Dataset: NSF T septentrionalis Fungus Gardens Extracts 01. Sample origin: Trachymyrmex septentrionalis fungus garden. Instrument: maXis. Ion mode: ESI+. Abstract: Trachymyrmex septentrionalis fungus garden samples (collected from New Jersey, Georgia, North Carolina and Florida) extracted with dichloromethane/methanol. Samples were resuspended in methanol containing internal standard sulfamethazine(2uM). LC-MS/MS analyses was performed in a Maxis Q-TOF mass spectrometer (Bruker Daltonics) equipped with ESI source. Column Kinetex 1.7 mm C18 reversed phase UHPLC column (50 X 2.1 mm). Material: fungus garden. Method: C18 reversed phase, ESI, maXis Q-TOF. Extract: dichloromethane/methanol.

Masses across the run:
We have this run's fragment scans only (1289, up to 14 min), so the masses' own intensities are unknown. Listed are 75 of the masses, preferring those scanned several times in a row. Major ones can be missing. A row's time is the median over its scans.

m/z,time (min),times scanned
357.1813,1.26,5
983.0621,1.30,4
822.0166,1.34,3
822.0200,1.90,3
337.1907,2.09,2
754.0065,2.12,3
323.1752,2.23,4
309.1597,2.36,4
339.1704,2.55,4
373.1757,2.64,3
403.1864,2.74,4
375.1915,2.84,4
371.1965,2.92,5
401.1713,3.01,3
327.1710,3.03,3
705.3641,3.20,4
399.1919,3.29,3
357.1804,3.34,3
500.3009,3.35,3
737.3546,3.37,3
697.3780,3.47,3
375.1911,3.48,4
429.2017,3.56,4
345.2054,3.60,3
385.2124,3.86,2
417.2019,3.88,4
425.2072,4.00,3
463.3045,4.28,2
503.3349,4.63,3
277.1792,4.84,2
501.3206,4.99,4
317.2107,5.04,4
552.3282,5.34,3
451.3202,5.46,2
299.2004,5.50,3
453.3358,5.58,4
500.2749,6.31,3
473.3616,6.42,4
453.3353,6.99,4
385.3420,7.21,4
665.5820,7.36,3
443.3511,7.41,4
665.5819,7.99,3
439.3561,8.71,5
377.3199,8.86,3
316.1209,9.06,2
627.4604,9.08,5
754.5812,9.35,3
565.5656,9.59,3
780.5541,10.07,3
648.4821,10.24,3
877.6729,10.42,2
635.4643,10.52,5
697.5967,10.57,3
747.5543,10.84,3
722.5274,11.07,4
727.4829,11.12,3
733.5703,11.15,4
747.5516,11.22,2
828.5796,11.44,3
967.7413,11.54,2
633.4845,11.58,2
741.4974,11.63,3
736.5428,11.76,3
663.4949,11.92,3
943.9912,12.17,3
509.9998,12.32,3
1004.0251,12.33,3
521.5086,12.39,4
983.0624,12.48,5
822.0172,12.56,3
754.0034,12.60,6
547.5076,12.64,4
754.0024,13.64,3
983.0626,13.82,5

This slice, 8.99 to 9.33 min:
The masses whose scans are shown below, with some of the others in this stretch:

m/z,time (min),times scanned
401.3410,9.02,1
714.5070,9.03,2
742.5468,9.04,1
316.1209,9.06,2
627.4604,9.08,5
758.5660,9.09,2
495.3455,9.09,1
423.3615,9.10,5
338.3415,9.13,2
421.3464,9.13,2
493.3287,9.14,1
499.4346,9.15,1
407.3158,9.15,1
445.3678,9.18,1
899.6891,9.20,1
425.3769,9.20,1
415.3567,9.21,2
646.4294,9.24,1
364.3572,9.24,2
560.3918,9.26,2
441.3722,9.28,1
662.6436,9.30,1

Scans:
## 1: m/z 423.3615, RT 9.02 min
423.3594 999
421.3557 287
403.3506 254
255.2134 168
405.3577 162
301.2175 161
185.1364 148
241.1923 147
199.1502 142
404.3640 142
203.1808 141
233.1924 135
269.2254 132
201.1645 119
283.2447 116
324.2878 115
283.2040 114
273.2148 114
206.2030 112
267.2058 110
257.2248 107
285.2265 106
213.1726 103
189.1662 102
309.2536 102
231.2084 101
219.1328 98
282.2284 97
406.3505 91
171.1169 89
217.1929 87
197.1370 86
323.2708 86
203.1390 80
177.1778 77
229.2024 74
Tentative composition C30H47O+. A better scan would help confirm this. Much of the strong signal is not assigned to this ion.

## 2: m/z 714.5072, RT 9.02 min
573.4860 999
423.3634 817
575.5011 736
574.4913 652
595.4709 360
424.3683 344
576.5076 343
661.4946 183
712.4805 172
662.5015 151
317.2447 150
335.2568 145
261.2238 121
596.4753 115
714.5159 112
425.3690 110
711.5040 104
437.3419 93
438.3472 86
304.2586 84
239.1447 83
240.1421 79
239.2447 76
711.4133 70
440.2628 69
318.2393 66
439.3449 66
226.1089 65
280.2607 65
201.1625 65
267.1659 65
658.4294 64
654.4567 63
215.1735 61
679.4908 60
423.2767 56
PE 34:3, C39H72NO8P, [M+H]+; phosphatidylethanolamine by its class-specific fragments. Sum composition; the individual chains are not resolved.
Fragment ions:
  m/z 595.4709 C32H68O7P+ (loss of C7H5NO)
  m/z 575.5011 C37H67O4+ (loss of C2H6NO4P)
  m/z 573.4860 C37H65O4+ (loss of C2H8NO4P)
  m/z 335.2568 C21H35O3+

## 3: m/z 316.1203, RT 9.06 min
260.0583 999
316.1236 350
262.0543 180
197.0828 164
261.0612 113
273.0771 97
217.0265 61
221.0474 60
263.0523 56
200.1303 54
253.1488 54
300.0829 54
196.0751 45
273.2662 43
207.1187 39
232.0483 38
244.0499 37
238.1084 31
Likely Bumetrizole, Cc1cc(-n2nc3ccc(Cl)cc3n2)c(O)c(C(C)(C)C)c1 (C17H18ClN3O, [M+H]+). (p = 0.85). Likely class: Azoles.
Fragment ions:
  m/z 316.1236 C17H19ClN3O+ (precursor)
  m/z 260.0583 C13H11ClN3O+ (loss of C4H8)
  m/z 221.0474 C11H10ClN2O+ (loss of C6H9N)
  m/z 197.0828 C13H11NO+•
  m/z 196.0751 C13H10NO+ (loss of C4H9ClN2)
Structure candidates for C17H18ClN3O [M+H]+, most likely first:
  0.85 Bumetrizole, Cc1cc(-n2nc3ccc(Cl)cc3n2)c(O)c(C(C)(C)C)c1
  0.15 other

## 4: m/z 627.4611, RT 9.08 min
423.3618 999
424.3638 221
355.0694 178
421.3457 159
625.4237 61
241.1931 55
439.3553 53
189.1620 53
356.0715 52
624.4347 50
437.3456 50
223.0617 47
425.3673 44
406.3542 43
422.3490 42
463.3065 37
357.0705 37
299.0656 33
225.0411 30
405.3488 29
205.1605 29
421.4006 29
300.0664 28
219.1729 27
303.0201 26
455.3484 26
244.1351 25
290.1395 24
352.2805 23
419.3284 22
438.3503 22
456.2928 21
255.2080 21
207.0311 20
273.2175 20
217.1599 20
Tentative composition C39H63O6+. (p = 0.56).
Fragment ions:
  m/z 439.3553 C30H47O2+ (loss of C9H16O4)
  m/z 423.3618 C30H47O+
  m/z 421.3457 C30H45O+

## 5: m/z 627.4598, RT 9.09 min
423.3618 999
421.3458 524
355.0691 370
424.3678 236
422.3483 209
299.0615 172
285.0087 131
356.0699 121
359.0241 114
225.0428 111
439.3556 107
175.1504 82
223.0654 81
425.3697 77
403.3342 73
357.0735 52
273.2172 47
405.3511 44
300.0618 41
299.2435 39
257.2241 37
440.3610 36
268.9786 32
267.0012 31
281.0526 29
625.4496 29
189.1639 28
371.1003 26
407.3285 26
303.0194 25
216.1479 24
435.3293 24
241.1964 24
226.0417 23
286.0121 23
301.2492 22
Tentative composition C39H63O6+. (p = 0.56).
Fragment ions:
  m/z 439.3556 C30H47O2+ (loss of C9H16O4)
  m/z 423.3618 C30H47O+
  m/z 421.3458 C30H45O+
  m/z 405.3511 C30H45+
  m/z 403.3342 C30H43+

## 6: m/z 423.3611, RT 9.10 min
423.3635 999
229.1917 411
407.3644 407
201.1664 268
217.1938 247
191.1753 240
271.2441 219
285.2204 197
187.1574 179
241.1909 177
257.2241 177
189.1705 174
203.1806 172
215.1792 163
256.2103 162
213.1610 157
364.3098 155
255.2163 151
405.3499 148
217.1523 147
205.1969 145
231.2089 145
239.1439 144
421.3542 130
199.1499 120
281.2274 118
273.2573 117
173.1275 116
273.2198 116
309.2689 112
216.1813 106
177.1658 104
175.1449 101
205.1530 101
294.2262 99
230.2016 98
Tentative composition C30H47O+.

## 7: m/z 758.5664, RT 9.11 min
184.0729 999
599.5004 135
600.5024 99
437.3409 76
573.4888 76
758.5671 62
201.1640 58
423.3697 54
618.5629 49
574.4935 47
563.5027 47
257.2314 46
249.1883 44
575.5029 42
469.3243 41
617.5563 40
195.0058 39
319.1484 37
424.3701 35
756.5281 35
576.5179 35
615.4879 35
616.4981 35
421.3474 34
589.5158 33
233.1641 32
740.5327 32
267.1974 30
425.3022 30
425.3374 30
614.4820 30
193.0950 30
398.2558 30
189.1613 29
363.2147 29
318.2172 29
Level 3: PC 34:2 | C42H80NO8P | [M+H]+. Only the total of carbons and double bonds is known.
Fragment ions:
  m/z 758.5671 C42H81NO8P+ (precursor)
  m/z 599.5004 C39H67O4+
  m/z 575.5029 C37H67O4+ (loss of C5H14NO4P)
  m/z 574.4935 C33H69NO4P+ (loss of C9H12O4)
  m/z 573.4888 C37H65O4+
  m/z 563.5027 C36H67O4+ (loss of C6H14NO4P)
  m/z 201.1640 C15H21+
  m/z 184.0729 C5H15NO4P+

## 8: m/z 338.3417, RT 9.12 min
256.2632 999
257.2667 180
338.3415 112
Likely N-cyclohexylhexadecanamide, CCCCCCCCCCCCCCCC(=O)NC1CCCCC1 or a close isomer (C22H43NO, [M+H]+). (p = 0.74). Likely class: Fatty Acyls.
Fragment ions:
  m/z 338.3415 C22H44NO+ (precursor)
  m/z 256.2632 C16H34NO+ (loss of C6H10)

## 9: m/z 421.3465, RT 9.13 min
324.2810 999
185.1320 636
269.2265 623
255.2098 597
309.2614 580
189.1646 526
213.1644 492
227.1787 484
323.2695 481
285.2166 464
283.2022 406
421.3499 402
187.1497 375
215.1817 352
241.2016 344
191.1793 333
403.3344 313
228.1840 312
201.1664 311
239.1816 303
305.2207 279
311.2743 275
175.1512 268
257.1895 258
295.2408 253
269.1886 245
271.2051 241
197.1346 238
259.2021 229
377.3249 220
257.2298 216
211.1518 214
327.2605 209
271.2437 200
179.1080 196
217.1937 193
Tentative composition C30H45O+.

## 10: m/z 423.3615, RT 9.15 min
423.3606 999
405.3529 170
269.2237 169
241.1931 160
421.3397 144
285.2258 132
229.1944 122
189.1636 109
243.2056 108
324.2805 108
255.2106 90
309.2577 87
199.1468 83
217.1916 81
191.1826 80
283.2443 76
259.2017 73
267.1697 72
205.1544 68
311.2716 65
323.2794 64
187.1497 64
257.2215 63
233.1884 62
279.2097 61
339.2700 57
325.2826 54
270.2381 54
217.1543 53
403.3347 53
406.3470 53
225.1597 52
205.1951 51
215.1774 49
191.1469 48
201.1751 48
Tentative composition C30H47O+.

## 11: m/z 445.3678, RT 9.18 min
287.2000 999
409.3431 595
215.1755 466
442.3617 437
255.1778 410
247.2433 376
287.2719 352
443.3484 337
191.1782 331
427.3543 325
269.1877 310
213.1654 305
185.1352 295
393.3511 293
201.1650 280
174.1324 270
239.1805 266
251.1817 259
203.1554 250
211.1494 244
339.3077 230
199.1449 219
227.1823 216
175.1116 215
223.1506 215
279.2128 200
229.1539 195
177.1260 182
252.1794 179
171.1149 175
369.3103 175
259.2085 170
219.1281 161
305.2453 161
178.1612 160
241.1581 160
Tentative composition C29H49O3+.

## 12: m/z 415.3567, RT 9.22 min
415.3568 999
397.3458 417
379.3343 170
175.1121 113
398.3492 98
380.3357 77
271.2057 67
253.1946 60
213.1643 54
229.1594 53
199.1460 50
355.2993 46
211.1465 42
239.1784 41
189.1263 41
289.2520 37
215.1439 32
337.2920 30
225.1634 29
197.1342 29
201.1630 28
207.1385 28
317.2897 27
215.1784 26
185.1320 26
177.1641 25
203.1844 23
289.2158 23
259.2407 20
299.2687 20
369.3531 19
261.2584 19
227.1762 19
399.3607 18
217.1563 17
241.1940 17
Ion C28H47O2+, likely [M+H]+ of C28H46O2; structure open. (p = 0.89). Likely class: Steroids and steroid derivatives.
Fragment ions:
  m/z 415.3568 C28H47O2+ (precursor)
  m/z 397.3458 C28H45O+ (loss of H2O)
  m/z 379.3343 C28H43+ (loss of 2 H2O)
  m/z 355.2993 C25H39O+ (loss of C3H8O)
  m/z 289.2520 C20H33O+ (loss of C8H14O)
  m/z 289.2158 C19H29O2+ (loss of C9H18)
  m/z 271.2057 C19H27O+ (loss of C9H20O)
  m/z 261.2584 C19H33+ (loss of C9H14O2)
  m/z 259.2407 C19H31+ (loss of C9H16O2)
  m/z 241.1940 C18H25+ (loss of C10H22O2)
  m/z 229.1594 C16H21O+ (loss of C12H26O)
  m/z 225.1634 C17H21+
  m/z 215.1784 C16H23+
  m/z 215.1439 C15H19O+
  m/z 213.1643 C16H21+
  m/z 207.1385 C13H19O2+
  m/z 201.1630 C15H21+
  m/z 189.1263 C13H17O+
  m/z 185.1320 C14H17+
  m/z 177.1641 C13H21+
  m/z 175.1121 C12H15O+

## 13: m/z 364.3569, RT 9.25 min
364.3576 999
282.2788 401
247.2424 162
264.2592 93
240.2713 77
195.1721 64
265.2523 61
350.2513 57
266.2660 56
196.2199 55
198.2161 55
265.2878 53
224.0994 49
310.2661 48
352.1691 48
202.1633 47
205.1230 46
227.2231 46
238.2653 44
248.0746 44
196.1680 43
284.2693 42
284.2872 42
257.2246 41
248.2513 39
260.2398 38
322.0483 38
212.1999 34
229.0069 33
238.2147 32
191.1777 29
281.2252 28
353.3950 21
Tentative composition C24H46NO+.

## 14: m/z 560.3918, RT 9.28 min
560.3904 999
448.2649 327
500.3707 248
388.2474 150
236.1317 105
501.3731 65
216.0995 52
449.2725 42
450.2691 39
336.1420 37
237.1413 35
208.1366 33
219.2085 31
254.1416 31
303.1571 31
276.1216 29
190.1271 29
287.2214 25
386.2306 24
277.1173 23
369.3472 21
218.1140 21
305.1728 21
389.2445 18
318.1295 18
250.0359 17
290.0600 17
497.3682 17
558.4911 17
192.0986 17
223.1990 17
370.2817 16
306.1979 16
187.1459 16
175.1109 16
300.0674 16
Ion C31H55NNaO6+, likely [M+Na]+ of C31H55NO6; structure open. (p = 0.72). Likely class: Fatty Acyls.
Fragment ions:
  m/z 560.3904 C31H55NNaO6+ (precursor)
  m/z 500.3707 C29H51NNaO4+ (loss of C2H4O2)
  m/z 449.2725 C23H40NNaO6+•
  m/z 448.2649 C23H39NNaO6+ (loss of C8H16)
  m/z 388.2474 C21H35NNaO4+ (loss of C10H20O2)
  m/z 386.2306 C21H33NNaO4+ (loss of C10H22O2)
  m/z 336.1420 C15H23NNaO6+
  m/z 318.1295 C15H21NNaO5+
  m/z 305.1728 C16H26NaO4+
  m/z 303.1571 C16H24NaO4+
  m/z 287.2214 C16H31O4+
  m/z 218.1140 C11H17NNaO2+
  m/z 216.0995 C11H15NNaO2+
  m/z 192.0986 C9H15NNaO2+
  m/z 175.1109 C12H15O+

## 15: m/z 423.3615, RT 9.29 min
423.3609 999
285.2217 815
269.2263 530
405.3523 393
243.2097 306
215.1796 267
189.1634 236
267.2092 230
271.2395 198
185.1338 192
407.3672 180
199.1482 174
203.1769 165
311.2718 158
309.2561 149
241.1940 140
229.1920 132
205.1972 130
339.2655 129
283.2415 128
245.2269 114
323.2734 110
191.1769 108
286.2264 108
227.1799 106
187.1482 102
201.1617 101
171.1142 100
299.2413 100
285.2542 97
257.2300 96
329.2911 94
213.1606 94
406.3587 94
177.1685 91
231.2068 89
Ion formula C30H47O+; adduct and structure open. (p = 0.92).
Fragment ions:
  m/z 423.3609 C30H47O+ (precursor)
  m/z 405.3523 C30H45+ (loss of H2O)
  m/z 323.2734 C24H35+ (loss of C6H12O)
  m/z 311.2718 C23H35+ (loss of C7H12O)
  m/z 309.2561 C23H33+ (loss of C7H14O)
  m/z 285.2217 C20H29O+ (loss of C10H18)
  m/z 283.2415 C21H31+ (loss of C9H16O)
  m/z 269.2263 C20H29+ (loss of C10H18O)
  m/z 267.2092 C20H27+ (loss of C10H20O)
  m/z 245.2269 C18H29+ (loss of C12H18O)
  m/z 243.2097 C18H27+ (loss of C12H20O)
  m/z 241.1940 C18H25+ (loss of C12H22O)
  m/z 227.1799 C17H23+ (loss of C13H24O)
  m/z 215.1796 C16H23+
  m/z 199.1482 C15H19+
  m/z 189.1634 C14H21+
  m/z 187.1482 C14H19+

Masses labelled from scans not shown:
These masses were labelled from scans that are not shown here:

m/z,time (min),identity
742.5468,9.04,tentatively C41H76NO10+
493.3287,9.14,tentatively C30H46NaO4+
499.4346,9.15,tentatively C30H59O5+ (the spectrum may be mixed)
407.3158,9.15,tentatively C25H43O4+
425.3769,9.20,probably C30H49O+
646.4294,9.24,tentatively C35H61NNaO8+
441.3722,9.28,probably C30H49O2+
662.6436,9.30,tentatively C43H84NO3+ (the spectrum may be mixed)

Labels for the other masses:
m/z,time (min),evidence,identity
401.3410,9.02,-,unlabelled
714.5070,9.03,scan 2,"PE 34:3, C39H72NO8P [M+H]+"
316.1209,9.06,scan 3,"likely Bumetrizole, C17H18ClN3O [M+H]+, usually a lab contaminant"
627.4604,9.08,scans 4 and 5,tentatively C39H63O6+
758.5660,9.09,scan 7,"PC 34:2, C42H80NO8P [M+H]+"
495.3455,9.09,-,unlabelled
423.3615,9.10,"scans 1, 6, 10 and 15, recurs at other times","tentatively C30H47O+ (the spectrum may be mixed) (perhaps background, or a peak's tail)"
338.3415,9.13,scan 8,"likely N-cyclohexylhexadecanamide or an isomer, C22H43NO [M+H]+, usually a lab contaminant"
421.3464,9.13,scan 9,tentatively C30H45O+
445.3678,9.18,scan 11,tentatively C29H49O3+
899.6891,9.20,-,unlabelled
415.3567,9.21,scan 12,probably C28H46O2 [M+H]+
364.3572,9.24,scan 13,tentatively C24H46NO+
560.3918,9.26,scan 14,probably C31H55NO6 [M+Na]+